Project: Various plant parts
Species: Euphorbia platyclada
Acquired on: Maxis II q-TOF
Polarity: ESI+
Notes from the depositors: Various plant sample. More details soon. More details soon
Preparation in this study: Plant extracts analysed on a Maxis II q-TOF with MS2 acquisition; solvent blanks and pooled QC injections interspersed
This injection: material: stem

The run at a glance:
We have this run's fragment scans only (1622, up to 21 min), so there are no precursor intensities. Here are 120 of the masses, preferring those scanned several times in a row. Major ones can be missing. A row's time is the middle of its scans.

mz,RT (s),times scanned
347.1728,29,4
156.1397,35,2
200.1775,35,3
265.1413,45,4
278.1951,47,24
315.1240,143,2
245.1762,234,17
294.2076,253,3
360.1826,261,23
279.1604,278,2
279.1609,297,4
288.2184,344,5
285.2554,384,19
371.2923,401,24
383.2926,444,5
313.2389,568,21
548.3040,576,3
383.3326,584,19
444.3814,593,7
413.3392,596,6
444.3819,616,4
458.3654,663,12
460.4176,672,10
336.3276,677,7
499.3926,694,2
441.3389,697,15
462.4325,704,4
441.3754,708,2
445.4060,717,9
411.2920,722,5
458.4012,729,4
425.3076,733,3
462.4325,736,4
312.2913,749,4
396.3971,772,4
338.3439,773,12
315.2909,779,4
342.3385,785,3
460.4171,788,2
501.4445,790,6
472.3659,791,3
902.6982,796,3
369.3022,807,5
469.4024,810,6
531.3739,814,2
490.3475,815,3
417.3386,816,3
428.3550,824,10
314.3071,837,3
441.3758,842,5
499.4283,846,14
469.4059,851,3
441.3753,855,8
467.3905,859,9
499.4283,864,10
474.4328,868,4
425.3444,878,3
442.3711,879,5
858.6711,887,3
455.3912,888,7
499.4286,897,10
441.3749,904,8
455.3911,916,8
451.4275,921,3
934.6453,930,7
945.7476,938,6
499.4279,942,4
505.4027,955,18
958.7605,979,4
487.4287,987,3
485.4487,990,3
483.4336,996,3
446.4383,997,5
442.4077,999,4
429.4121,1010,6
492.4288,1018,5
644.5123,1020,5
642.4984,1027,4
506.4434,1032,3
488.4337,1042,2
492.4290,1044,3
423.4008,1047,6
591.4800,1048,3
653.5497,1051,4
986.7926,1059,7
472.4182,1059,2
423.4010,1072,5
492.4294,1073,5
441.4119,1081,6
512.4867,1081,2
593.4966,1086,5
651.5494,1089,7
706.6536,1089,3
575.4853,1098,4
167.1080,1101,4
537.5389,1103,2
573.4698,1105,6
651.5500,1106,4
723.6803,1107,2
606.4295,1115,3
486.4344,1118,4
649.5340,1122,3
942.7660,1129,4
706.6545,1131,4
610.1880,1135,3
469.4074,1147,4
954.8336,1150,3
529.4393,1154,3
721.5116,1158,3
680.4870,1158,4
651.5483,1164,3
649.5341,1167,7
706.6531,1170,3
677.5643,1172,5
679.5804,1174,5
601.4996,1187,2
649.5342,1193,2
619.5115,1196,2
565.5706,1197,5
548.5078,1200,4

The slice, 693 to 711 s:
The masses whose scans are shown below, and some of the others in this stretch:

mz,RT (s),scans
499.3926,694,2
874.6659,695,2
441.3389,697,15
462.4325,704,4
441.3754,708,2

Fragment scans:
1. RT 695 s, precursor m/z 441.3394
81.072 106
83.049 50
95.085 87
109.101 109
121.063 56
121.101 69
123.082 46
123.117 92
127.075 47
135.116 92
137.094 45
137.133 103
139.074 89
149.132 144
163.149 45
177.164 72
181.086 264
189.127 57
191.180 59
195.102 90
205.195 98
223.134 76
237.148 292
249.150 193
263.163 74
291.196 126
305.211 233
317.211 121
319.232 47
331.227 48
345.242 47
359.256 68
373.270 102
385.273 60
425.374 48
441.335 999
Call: Ion C29H45O3+, likely [M+H]+ of C29H44O3; structure open. Likely class: Prenol lipids.
Peak assignments:
- m/z 441.335 C29H45O3+ (precursor)
- m/z 385.273 C25H37O3+ loss of C4H8
- m/z 373.270 C24H37O3+ loss of C5H8
- m/z 359.256 C23H35O3+ loss of C6H10
- m/z 345.242 C22H33O3+ loss of C7H12
- m/z 331.227 C21H31O3+
- m/z 317.211 C20H29O3+
- m/z 305.211 C19H29O3+
- m/z 291.196 C18H27O3+
- m/z 263.163 C16H23O3+
- m/z 249.150 C15H21O3+
- m/z 237.148 C14H21O3+
- m/z 223.134 C13H19O3+
- m/z 205.195 C15H25+
- m/z 195.102 C11H15O3+
- m/z 189.127 C13H17O+
- m/z 181.086 C10H13O3+
- m/z 177.164 C13H21+
- m/z 139.074 C8H11O2+
- m/z 137.133 C10H17+
- m/z 137.094 C9H13O+
- m/z 127.075 C7H11O2+
- m/z 123.082 C8H11O+
- m/z 121.063 C8H9O+
- m/z 109.101 C8H13+
- m/z 95.085 C7H11+
- m/z 83.049 C5H7O+
- m/z 81.072 C6H9+
Ranked candidates for C29H44O3 [M+H]+:
- CC1=CCCC2(CC(C(C)C)C3=C(O2)C(C)(C)C(=O)C(C)(C)C3=O)C2CC(C)(C)C2CC1: 8%
- COC1=C(C)C2=C(C(=O)C1(C)C)C(C(C)C)CC1(CCC=C(C)CCC3C1CC3(C)C)O2: 6%
- C=C1CCC2C(C(C)C)C3=C(OC2(C)CCC2C1CC2(C)C)C(C)=C(OC)C(C)(C)C3=O: 5%
- something else: 81%

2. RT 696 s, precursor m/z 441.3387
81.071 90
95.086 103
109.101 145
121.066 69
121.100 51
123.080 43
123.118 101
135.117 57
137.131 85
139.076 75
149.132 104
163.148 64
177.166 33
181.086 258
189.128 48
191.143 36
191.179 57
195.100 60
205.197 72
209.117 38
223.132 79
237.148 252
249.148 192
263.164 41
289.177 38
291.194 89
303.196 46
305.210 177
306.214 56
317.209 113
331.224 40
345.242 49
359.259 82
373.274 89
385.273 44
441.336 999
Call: Ion C29H45O3+, likely [M+H]+ of C29H44O3; structure open. Likely class: Prenol lipids.
Peak assignments:
- m/z 441.336 C29H45O3+ (precursor)
- m/z 385.273 C25H37O3+ loss of C4H8
- m/z 373.274 C24H37O3+ loss of C5H8
- m/z 359.259 C23H35O3+ loss of C6H10
- m/z 345.242 C22H33O3+ loss of C7H12
- m/z 331.224 C21H31O3+
- m/z 317.209 C20H29O3+
- m/z 305.210 C19H29O3+
- m/z 303.196 C19H27O3+
- m/z 291.194 C18H27O3+
- m/z 289.177 C18H25O3+
- m/z 263.164 C16H23O3+
- m/z 249.148 C15H21O3+
- m/z 237.148 C14H21O3+
- m/z 223.132 C13H19O3+
- m/z 209.117 C12H17O3+
- m/z 205.197 C15H25+
- m/z 195.100 C11H15O3+
- m/z 191.143 C13H19O+
- m/z 189.128 C13H17O+
- m/z 181.086 C10H13O3+
- m/z 177.166 C13H21+
- m/z 139.076 C8H11O2+
- m/z 137.131 C10H17+
- m/z 123.080 C8H11O+
- m/z 121.066 C8H9O+
- m/z 109.101 C8H13+
- m/z 95.086 C7H11+
- m/z 81.071 C6H9+
Ranked candidates for C29H44O3 [M+H]+:
- CC1=CCCC2(CC(C(C)C)C3=C(O2)C(C)(C)C(=O)C(C)(C)C3=O)C2CC(C)(C)C2CC1: 8%
- COC1=C(C)C2=C(C(=O)C1(C)C)C(C(C)C)CC1(CCC=C(C)CCC3C1CC3(C)C)O2: 6%
- C=C1CCC2C(C(C)C)C3=C(OC2(C)CCC2C1CC2(C)C)C(C)=C(OC)C(C)(C)C3=O: 5%
- something else: 81%

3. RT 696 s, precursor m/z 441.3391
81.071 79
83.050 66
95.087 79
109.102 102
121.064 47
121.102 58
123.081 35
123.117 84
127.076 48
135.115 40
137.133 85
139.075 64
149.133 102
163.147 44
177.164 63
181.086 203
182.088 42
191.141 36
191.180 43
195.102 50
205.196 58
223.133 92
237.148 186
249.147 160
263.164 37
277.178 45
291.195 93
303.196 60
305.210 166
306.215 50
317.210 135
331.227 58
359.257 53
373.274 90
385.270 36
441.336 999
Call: Ion C29H45O3+, likely [M+H]+ of C29H44O3; structure open. Likely class: Prenol lipids.
Peak assignments:
- m/z 441.336 C29H45O3+ (precursor)
- m/z 385.270 C25H37O3+ loss of C4H8
- m/z 373.274 C24H37O3+ loss of C5H8
- m/z 359.257 C23H35O3+ loss of C6H10
- m/z 331.227 C21H31O3+
- m/z 317.210 C20H29O3+
- m/z 305.210 C19H29O3+
- m/z 303.196 C19H27O3+
- m/z 291.195 C18H27O3+
- m/z 277.178 C17H25O3+
- m/z 263.164 C16H23O3+
- m/z 249.147 C15H21O3+
- m/z 237.148 C14H21O3+
- m/z 223.133 C13H19O3+
- m/z 205.196 C15H25+
- m/z 195.102 C11H15O3+
- m/z 191.141 C13H19O+
- m/z 181.086 C10H13O3+
- m/z 177.164 C13H21+
- m/z 139.075 C8H11O2+
- m/z 137.133 C10H17+
- m/z 127.076 C7H11O2+
- m/z 123.081 C8H11O+
- m/z 121.064 C8H9O+
- m/z 109.102 C8H13+
- m/z 95.087 C7H11+
- m/z 83.050 C5H7O+
- m/z 81.071 C6H9+
Ranked candidates for C29H44O3 [M+H]+:
- CC1=CCCC2(CC(C(C)C)C3=C(O2)C(C)(C)C(=O)C(C)(C)C3=O)C2CC(C)(C)C2CC1: 8%
- COC1=C(C)C2=C(C(=O)C1(C)C)C(C(C)C)CC1(CCC=C(C)CCC3C1CC3(C)C)O2: 6%
- C=C1CCC2C(C(C)C)C3=C(OC2(C)CCC2C1CC2(C)C)C(C)=C(OC)C(C)(C)C3=O: 5%
- something else: 81%

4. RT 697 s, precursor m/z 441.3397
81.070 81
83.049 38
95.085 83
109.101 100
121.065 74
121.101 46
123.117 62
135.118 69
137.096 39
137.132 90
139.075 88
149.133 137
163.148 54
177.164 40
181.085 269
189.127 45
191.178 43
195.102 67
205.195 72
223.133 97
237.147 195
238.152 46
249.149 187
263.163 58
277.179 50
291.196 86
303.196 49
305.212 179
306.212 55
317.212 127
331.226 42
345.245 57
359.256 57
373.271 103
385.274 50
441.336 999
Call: Ion C29H45O3+, likely [M+H]+ of C29H44O3; structure open. Likely class: Prenol lipids.
Peak assignments:
- m/z 441.336 C29H45O3+ (precursor)
- m/z 385.274 C25H37O3+ loss of C4H8
- m/z 373.271 C24H37O3+ loss of C5H8
- m/z 359.256 C23H35O3+ loss of C6H10
- m/z 345.245 C22H33O3+ loss of C7H12
- m/z 331.226 C21H31O3+
- m/z 317.212 C20H29O3+
- m/z 305.212 C19H29O3+
- m/z 303.196 C19H27O3+
- m/z 291.196 C18H27O3+
- m/z 277.179 C17H25O3+
- m/z 263.163 C16H23O3+
- m/z 249.149 C15H21O3+
- m/z 237.147 C14H21O3+
- m/z 223.133 C13H19O3+
- m/z 205.195 C15H25+
- m/z 195.102 C11H15O3+
- m/z 189.127 C13H17O+
- m/z 181.085 C10H13O3+
- m/z 177.164 C13H21+
- m/z 139.075 C8H11O2+
- m/z 137.132 C10H17+
- m/z 137.096 C9H13O+
- m/z 121.065 C8H9O+
- m/z 109.101 C8H13+
- m/z 95.085 C7H11+
- m/z 83.049 C5H7O+
- m/z 81.070 C6H9+
Ranked candidates for C29H44O3 [M+H]+:
- CC1=CCCC2(CC(C(C)C)C3=C(O2)C(C)(C)C(=O)C(C)(C)C3=O)C2CC(C)(C)C2CC1: 8%
- COC1=C(C)C2=C(C(=O)C1(C)C)C(C(C)C)CC1(CCC=C(C)CCC3C1CC3(C)C)O2: 6%
- C=C1CCC2C(C(C)C)C3=C(OC2(C)CCC2C1CC2(C)C)C(C)=C(OC)C(C)(C)C3=O: 5%
- something else: 81%

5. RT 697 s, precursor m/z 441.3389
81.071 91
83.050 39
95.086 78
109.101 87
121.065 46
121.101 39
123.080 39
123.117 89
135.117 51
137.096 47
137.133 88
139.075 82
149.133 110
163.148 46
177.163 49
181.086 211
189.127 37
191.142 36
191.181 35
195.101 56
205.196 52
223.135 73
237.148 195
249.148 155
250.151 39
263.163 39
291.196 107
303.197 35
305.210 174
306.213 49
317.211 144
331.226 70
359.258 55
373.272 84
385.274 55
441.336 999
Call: Ion C29H45O3+, likely [M+H]+ of C29H44O3; structure open. Likely class: Prenol lipids.
Peak assignments:
- m/z 441.336 C29H45O3+ (precursor)
- m/z 385.274 C25H37O3+ loss of C4H8
- m/z 373.272 C24H37O3+ loss of C5H8
- m/z 359.258 C23H35O3+ loss of C6H10
- m/z 331.226 C21H31O3+
- m/z 317.211 C20H29O3+
- m/z 305.210 C19H29O3+
- m/z 303.197 C19H27O3+
- m/z 291.196 C18H27O3+
- m/z 263.163 C16H23O3+
- m/z 249.148 C15H21O3+
- m/z 237.148 C14H21O3+
- m/z 223.135 C13H19O3+
- m/z 205.196 C15H25+
- m/z 195.101 C11H15O3+
- m/z 191.142 C13H19O+
- m/z 189.127 C13H17O+
- m/z 181.086 C10H13O3+
- m/z 177.163 C13H21+
- m/z 139.075 C8H11O2+
- m/z 137.133 C10H17+
- m/z 137.096 C9H13O+
- m/z 123.080 C8H11O+
- m/z 121.065 C8H9O+
- m/z 109.101 C8H13+
- m/z 95.086 C7H11+
- m/z 83.050 C5H7O+
- m/z 81.071 C6H9+
Ranked candidates for C29H44O3 [M+H]+:
- CC1=CCCC2(CC(C(C)C)C3=C(O2)C(C)(C)C(=O)C(C)(C)C3=O)C2CC(C)(C)C2CC1: 8%
- COC1=C(C)C2=C(C(=O)C1(C)C)C(C(C)C)CC1(CCC=C(C)CCC3C1CC3(C)C)O2: 6%
- C=C1CCC2C(C(C)C)C3=C(OC2(C)CCC2C1CC2(C)C)C(C)=C(OC)C(C)(C)C3=O: 5%
- something else: 81%

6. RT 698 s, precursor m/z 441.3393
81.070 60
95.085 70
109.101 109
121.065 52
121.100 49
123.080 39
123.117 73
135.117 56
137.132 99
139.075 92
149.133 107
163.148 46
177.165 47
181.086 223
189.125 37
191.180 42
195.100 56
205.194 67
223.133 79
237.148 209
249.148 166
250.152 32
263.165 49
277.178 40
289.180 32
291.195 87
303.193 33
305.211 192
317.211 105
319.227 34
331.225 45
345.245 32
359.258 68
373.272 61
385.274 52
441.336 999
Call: Ion C29H45O3+, likely [M+H]+ of C29H44O3; structure open. Likely class: Prenol lipids.
Peak assignments:
- m/z 441.336 C29H45O3+ (precursor)
- m/z 385.274 C25H37O3+ loss of C4H8
- m/z 373.272 C24H37O3+ loss of C5H8
- m/z 359.258 C23H35O3+ loss of C6H10
- m/z 345.245 C22H33O3+ loss of C7H12
- m/z 331.225 C21H31O3+
- m/z 319.227 C20H31O3+
- m/z 317.211 C20H29O3+
- m/z 305.211 C19H29O3+
- m/z 303.193 C19H27O3+
- m/z 291.195 C18H27O3+
- m/z 289.180 C18H25O3+
- m/z 277.178 C17H25O3+
- m/z 263.165 C16H23O3+
- m/z 249.148 C15H21O3+
- m/z 237.148 C14H21O3+
- m/z 223.133 C13H19O3+
- m/z 205.194 C15H25+
- m/z 195.100 C11H15O3+
- m/z 181.086 C10H13O3+
- m/z 177.165 C13H21+
- m/z 139.075 C8H11O2+
- m/z 137.132 C10H17+
- m/z 123.080 C8H11O+
- m/z 121.065 C8H9O+
- m/z 109.101 C8H13+
- m/z 95.085 C7H11+
- m/z 81.070 C6H9+
Ranked candidates for C29H44O3 [M+H]+:
- CC1=CCCC2(CC(C(C)C)C3=C(O2)C(C)(C)C(=O)C(C)(C)C3=O)C2CC(C)(C)C2CC1: 8%
- COC1=C(C)C2=C(C(=O)C1(C)C)C(C(C)C)CC1(CCC=C(C)CCC3C1CC3(C)C)O2: 6%
- C=C1CCC2C(C(C)C)C3=C(OC2(C)CCC2C1CC2(C)C)C(C)=C(OC)C(C)(C)C3=O: 5%
- something else: 81%

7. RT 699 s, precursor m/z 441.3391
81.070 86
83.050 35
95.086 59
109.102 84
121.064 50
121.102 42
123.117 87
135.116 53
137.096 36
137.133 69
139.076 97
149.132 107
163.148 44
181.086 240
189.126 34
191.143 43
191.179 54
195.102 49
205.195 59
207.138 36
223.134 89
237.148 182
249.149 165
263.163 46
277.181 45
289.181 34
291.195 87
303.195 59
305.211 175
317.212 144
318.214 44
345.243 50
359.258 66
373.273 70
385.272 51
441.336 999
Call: Ion C29H45O3+, likely [M+H]+ of C29H44O3; structure open. Likely class: Prenol lipids.
Peak assignments:
- m/z 441.336 C29H45O3+ (precursor)
- m/z 385.272 C25H37O3+ loss of C4H8
- m/z 373.273 C24H37O3+ loss of C5H8
- m/z 359.258 C23H35O3+ loss of C6H10
- m/z 345.243 C22H33O3+ loss of C7H12
- m/z 317.212 C20H29O3+
- m/z 305.211 C19H29O3+
- m/z 303.195 C19H27O3+
- m/z 291.195 C18H27O3+
- m/z 289.181 C18H25O3+
- m/z 277.181 C17H25O3+
- m/z 263.163 C16H23O3+
- m/z 249.149 C15H21O3+
- m/z 237.148 C14H21O3+
- m/z 223.134 C13H19O3+
- m/z 207.138 C13H19O2+
- m/z 205.195 C15H25+
- m/z 195.102 C11H15O3+
- m/z 191.143 C13H19O+
- m/z 189.126 C13H17O+
- m/z 181.086 C10H13O3+
- m/z 139.076 C8H11O2+
- m/z 137.133 C10H17+
- m/z 137.096 C9H13O+
- m/z 121.064 C8H9O+
- m/z 109.102 C8H13+
- m/z 95.086 C7H11+
- m/z 83.050 C5H7O+
- m/z 81.070 C6H9+
Ranked candidates for C29H44O3 [M+H]+:
- CC1=CCCC2(CC(C(C)C)C3=C(O2)C(C)(C)C(=O)C(C)(C)C3=O)C2CC(C)(C)C2CC1: 8%
- COC1=C(C)C2=C(C(=O)C1(C)C)C(C(C)C)CC1(CCC=C(C)CCC3C1CC3(C)C)O2: 6%
- C=C1CCC2C(C(C)C)C3=C(OC2(C)CCC2C1CC2(C)C)C(C)=C(OC)C(C)(C)C3=O: 5%
- something else: 81%

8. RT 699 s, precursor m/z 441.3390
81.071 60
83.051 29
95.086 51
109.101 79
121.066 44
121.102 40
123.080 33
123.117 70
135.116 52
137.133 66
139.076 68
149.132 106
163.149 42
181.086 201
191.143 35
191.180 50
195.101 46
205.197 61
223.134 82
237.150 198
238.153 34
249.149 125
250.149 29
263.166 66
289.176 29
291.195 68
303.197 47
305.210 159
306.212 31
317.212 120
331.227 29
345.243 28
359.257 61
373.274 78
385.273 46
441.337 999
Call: Ion C29H45O3+, likely [M+H]+ of C29H44O3; structure open. Likely class: Prenol lipids.
Peak assignments:
- m/z 441.337 C29H45O3+ (precursor)
- m/z 385.273 C25H37O3+ loss of C4H8
- m/z 373.274 C24H37O3+ loss of C5H8
- m/z 359.257 C23H35O3+ loss of C6H10
- m/z 345.243 C22H33O3+ loss of C7H12
- m/z 331.227 C21H31O3+
- m/z 317.212 C20H29O3+
- m/z 305.210 C19H29O3+
- m/z 303.197 C19H27O3+
- m/z 291.195 C18H27O3+
- m/z 289.176 C18H25O3+
- m/z 263.166 C16H23O3+
- m/z 249.149 C15H21O3+
- m/z 237.150 C14H21O3+
- m/z 223.134 C13H19O3+
- m/z 205.197 C15H25+
- m/z 195.101 C11H15O3+
- m/z 191.143 C13H19O+
- m/z 181.086 C10H13O3+
- m/z 139.076 C8H11O2+
- m/z 137.133 C10H17+
- m/z 123.080 C8H11O+
- m/z 121.066 C8H9O+
- m/z 109.101 C8H13+
- m/z 95.086 C7H11+
- m/z 81.071 C6H9+
Ranked candidates for C29H44O3 [M+H]+:
- CC1=CCCC2(CC(C(C)C)C3=C(O2)C(C)(C)C(=O)C(C)(C)C3=O)C2CC(C)(C)C2CC1: 8%
- COC1=C(C)C2=C(C(=O)C1(C)C)C(C(C)C)CC1(CCC=C(C)CCC3C1CC3(C)C)O2: 6%
- C=C1CCC2C(C(C)C)C3=C(OC2(C)CCC2C1CC2(C)C)C(C)=C(OC)C(C)(C)C3=O: 5%
- something else: 81%

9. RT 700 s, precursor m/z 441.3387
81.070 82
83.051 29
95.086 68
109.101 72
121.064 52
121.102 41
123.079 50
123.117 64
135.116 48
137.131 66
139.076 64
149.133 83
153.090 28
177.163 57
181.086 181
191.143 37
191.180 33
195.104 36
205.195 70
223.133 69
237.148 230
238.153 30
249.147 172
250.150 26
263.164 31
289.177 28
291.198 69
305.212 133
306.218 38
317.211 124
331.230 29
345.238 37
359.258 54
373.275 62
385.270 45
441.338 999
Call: Ion C29H45O3+, likely [M+H]+ of C29H44O3; structure open. Likely class: Prenol lipids.
Peak assignments:
- m/z 441.338 C29H45O3+ (precursor)
- m/z 385.270 C25H37O3+ loss of C4H8
- m/z 373.275 C24H37O3+ loss of C5H8
- m/z 359.258 C23H35O3+ loss of C6H10
- m/z 345.238 C22H33O3+ loss of C7H12
- m/z 331.230 C21H31O3+
- m/z 317.211 C20H29O3+
- m/z 305.212 C19H29O3+
- m/z 291.198 C18H27O3+
- m/z 289.177 C18H25O3+
- m/z 263.164 C16H23O3+
- m/z 249.147 C15H21O3+
- m/z 237.148 C14H21O3+
- m/z 223.133 C13H19O3+
- m/z 205.195 C15H25+
- m/z 191.143 C13H19O+
- m/z 181.086 C10H13O3+
- m/z 177.163 C13H21+
- m/z 153.090 C9H13O2+
- m/z 139.076 C8H11O2+
- m/z 137.131 C10H17+
- m/z 123.079 C8H11O+
- m/z 121.064 C8H9O+
- m/z 109.101 C8H13+
- m/z 95.086 C7H11+
- m/z 81.070 C6H9+
Ranked candidates for C29H44O3 [M+H]+:
- CC1=CCCC2(CC(C(C)C)C3=C(O2)C(C)(C)C(=O)C(C)(C)C3=O)C2CC(C)(C)C2CC1: 8%
- COC1=C(C)C2=C(C(=O)C1(C)C)C(C(C)C)CC1(CCC=C(C)CCC3C1CC3(C)C)O2: 6%
- C=C1CCC2C(C(C)C)C3=C(OC2(C)CCC2C1CC2(C)C)C(C)=C(OC)C(C)(C)C3=O: 5%
- something else: 81%

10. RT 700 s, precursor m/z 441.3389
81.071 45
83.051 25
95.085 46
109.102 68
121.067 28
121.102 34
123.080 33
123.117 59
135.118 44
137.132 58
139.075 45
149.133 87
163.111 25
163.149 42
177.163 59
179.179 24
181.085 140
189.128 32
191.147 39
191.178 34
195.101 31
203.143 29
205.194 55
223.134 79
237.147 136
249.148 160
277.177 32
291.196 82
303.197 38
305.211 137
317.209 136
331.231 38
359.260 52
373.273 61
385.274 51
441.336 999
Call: Ion C29H45O3+, likely [M+H]+ of C29H44O3; structure open. Likely class: Prenol lipids.
Peak assignments:
- m/z 441.336 C29H45O3+ (precursor)
- m/z 385.274 C25H37O3+ loss of C4H8
- m/z 373.273 C24H37O3+ loss of C5H8
- m/z 359.260 C23H35O3+ loss of C6H10
- m/z 317.209 C20H29O3+
- m/z 305.211 C19H29O3+
- m/z 303.197 C19H27O3+
- m/z 291.196 C18H27O3+
- m/z 277.177 C17H25O3+
- m/z 249.148 C15H21O3+
- m/z 237.147 C14H21O3+
- m/z 223.134 C13H19O3+
- m/z 205.194 C15H25+
- m/z 203.143 C14H19O+
- m/z 195.101 C11H15O3+
- m/z 189.128 C13H17O+
- m/z 181.085 C10H13O3+
- m/z 179.179 C13H23+
- m/z 177.163 C13H21+
- m/z 163.111 C11H15O+
- m/z 139.075 C8H11O2+
- m/z 137.132 C10H17+
- m/z 123.080 C8H11O+
- m/z 109.102 C8H13+
- m/z 95.085 C7H11+
- m/z 81.071 C6H9+
Ranked candidates for C29H44O3 [M+H]+:
- CC1=CCCC2(CC(C(C)C)C3=C(O2)C(C)(C)C(=O)C(C)(C)C3=O)C2CC(C)(C)C2CC1: 7%
- COC1=C(C)C2=C(C(=O)C1(C)C)C(C(C)C)CC1(CCC=C(C)CCC3C1CC3(C)C)O2: 6%
- C=C1CCC2C(C(C)C)C3=C(OC2(C)CCC2C1CC2(C)C)C(C)=C(OC)C(C)(C)C3=O: 5%
- something else: 82%

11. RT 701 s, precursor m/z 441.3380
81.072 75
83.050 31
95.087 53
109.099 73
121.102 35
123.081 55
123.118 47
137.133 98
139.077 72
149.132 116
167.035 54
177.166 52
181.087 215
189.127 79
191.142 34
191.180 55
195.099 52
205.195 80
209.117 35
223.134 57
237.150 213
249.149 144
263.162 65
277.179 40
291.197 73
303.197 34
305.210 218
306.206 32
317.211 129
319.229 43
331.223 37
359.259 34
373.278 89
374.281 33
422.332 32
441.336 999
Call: Ion C29H45O3+, likely [M+H]+ of C29H44O3; structure open. Likely class: Prenol lipids.
Peak assignments:
- m/z 441.336 C29H45O3+ (precursor)
- m/z 373.278 C24H37O3+ loss of C5H8
- m/z 359.259 C23H35O3+ loss of C6H10
- m/z 331.223 C21H31O3+
- m/z 319.229 C20H31O3+
- m/z 317.211 C20H29O3+
- m/z 305.210 C19H29O3+
- m/z 303.197 C19H27O3+
- m/z 291.197 C18H27O3+
- m/z 277.179 C17H25O3+
- m/z 263.162 C16H23O3+
- m/z 249.149 C15H21O3+
- m/z 237.150 C14H21O3+
- m/z 223.134 C13H19O3+
- m/z 209.117 C12H17O3+
- m/z 205.195 C15H25+
- m/z 191.142 C13H19O+
- m/z 189.127 C13H17O+
- m/z 181.087 C10H13O3+
- m/z 137.133 C10H17+
- m/z 123.081 C8H11O+
- m/z 109.099 C8H13+
- m/z 95.087 C7H11+
- m/z 83.050 C5H7O+
Ranked candidates for C29H44O3 [M+H]+:
- CC1=CCCC2(CC(C(C)C)C3=C(O2)C(C)(C)C(=O)C(C)(C)C3=O)C2CC(C)(C)C2CC1: 7%
- COC1=C(C)C2=C(C(=O)C1(C)C)C(C(C)C)CC1(CCC=C(C)CCC3C1CC3(C)C)O2: 6%
- C=C1CCC2C(C(C)C)C3=C(OC2(C)CCC2C1CC2(C)C)C(C)=C(OC)C(C)(C)C3=O: 5%
- something else: 82%

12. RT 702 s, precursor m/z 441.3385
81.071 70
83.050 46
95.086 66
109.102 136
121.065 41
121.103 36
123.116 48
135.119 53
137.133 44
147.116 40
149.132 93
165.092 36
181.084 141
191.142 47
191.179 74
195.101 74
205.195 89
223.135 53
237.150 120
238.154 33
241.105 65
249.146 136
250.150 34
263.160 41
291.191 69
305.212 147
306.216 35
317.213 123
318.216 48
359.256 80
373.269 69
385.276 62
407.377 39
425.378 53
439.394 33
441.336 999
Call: Ion C29H45O3+, likely [M+H]+ of C29H44O3; structure open. Likely class: Prenol lipids.
Peak assignments:
- m/z 441.336 C29H45O3+ (precursor)
- m/z 385.276 C25H37O3+ loss of C4H8
- m/z 359.256 C23H35O3+ loss of C6H10
- m/z 317.213 C20H29O3+
- m/z 305.212 C19H29O3+
- m/z 249.146 C15H21O3+
- m/z 237.150 C14H21O3+
- m/z 223.135 C13H19O3+
- m/z 205.195 C15H25+
- m/z 195.101 C11H15O3+
- m/z 191.142 C13H19O+
- m/z 181.084 C10H13O3+
- m/z 165.092 C10H13O2+
- m/z 147.116 C11H15+
- m/z 137.133 C10H17+
- m/z 121.065 C8H9O+
- m/z 109.102 C8H13+
- m/z 95.086 C7H11+
- m/z 83.050 C5H7O+
- m/z 81.071 C6H9+
Ranked candidates for C29H44O3 [M+H]+:
- CC1=CCCC2(CC(C(C)C)C3=C(O2)C(C)(C)C(=O)C(C)(C)C3=O)C2CC(C)(C)C2CC1: 7%
- COC1=C(C)C2=C(C(=O)C1(C)C)C(C(C)C)CC1(CCC=C(C)CCC3C1CC3(C)C)O2: 6%
- C=C1CCC2C(C(C)C)C3=C(OC2(C)CCC2C1CC2(C)C)C(C)=C(OC)C(C)(C)C3=O: 5%
- something else: 82%

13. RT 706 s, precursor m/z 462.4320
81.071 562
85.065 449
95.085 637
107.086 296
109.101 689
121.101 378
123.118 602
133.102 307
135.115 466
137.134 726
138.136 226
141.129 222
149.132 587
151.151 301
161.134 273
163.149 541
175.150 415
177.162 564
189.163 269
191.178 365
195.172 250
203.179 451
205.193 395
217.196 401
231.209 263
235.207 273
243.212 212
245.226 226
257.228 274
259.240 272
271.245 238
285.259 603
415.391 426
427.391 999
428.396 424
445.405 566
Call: Ion C30H56NO2+, likely [M+NH4]+ of C30H52O2; structure open.
Peak assignments:
- m/z 445.405 C30H53O2+ loss of NH3
- m/z 427.391 C30H51O+ loss of H2O + NH3
- m/z 415.391 C29H51O+ loss of CH5NO
- m/z 259.240 C19H31+
- m/z 245.226 C18H29+
- m/z 243.212 C18H27+
- m/z 235.207 C16H27O+
- m/z 231.209 C17H27+
- m/z 217.196 C16H25+
- m/z 205.193 C15H25+
- m/z 189.163 C14H21+
- m/z 177.162 C13H21+
- m/z 175.150 C13H19+
- m/z 161.134 C12H17+
- m/z 137.134 C10H17+
- m/z 133.102 C10H13+
- m/z 109.101 C8H13+
- m/z 107.086 C8H11+
- m/z 95.085 C7H11+
- m/z 85.065 C5H9O+
- m/z 81.071 C6H9+

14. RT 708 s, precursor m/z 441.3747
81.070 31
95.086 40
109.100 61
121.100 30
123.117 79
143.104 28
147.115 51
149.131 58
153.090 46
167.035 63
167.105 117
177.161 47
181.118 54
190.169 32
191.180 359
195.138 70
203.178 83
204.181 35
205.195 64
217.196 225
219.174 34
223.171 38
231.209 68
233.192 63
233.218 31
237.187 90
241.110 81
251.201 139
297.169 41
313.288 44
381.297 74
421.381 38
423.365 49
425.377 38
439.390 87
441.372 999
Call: Ion C30H49O2+, likely [M+H]+ of C30H48O2; structure open.
Peak assignments:
- m/z 441.372 C30H49O2+ (precursor)
- m/z 423.365 C30H47O+ loss of H2O
- m/z 313.288 C23H37+
- m/z 251.201 C16H27O2+
- m/z 237.187 C15H25O2+
- m/z 233.192 C16H25O+
- m/z 231.209 C17H27+
- m/z 223.171 C14H23O2+
- m/z 219.174 C15H23O+
- m/z 217.196 C16H25+
- m/z 205.195 C15H25+
- m/z 195.138 C12H19O2+
- m/z 167.105 C10H15O2+
- m/z 153.090 C9H13O2+
- m/z 147.115 C11H15+
- m/z 109.100 C8H13+
- m/z 95.086 C7H11+
- m/z 81.070 C6H9+

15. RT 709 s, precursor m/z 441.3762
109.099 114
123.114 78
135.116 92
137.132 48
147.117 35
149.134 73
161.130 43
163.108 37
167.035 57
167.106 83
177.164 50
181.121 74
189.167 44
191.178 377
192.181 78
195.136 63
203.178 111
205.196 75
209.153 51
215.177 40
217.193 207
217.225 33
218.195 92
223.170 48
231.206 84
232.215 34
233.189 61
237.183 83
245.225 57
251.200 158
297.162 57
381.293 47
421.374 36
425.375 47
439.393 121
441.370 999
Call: Ion C30H49O2+, likely [M+H]+ of C30H48O2; structure open.
Peak assignments:
- m/z 441.370 C30H49O2+ (precursor)
- m/z 251.200 C16H27O2+
- m/z 245.225 C18H29+
- m/z 237.183 C15H25O2+
- m/z 233.189 C16H25O+
- m/z 223.170 C14H23O2+
- m/z 217.193 C16H25+
- m/z 215.177 C16H23+
- m/z 209.153 C13H21O2+
- m/z 205.196 C15H25+
- m/z 195.136 C12H19O2+
- m/z 181.121 C11H17O2+
- m/z 177.164 C13H21+
- m/z 167.106 C10H15O2+
- m/z 147.117 C11H15+
- m/z 137.132 C10H17+

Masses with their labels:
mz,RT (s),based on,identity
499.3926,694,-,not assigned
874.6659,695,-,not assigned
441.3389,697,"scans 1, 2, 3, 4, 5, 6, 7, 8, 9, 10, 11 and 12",probably C29H44O3 [M+H]+
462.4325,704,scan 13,probably C30H52O2 [M+NH4]+
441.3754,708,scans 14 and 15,probably C30H48O2 [M+H]+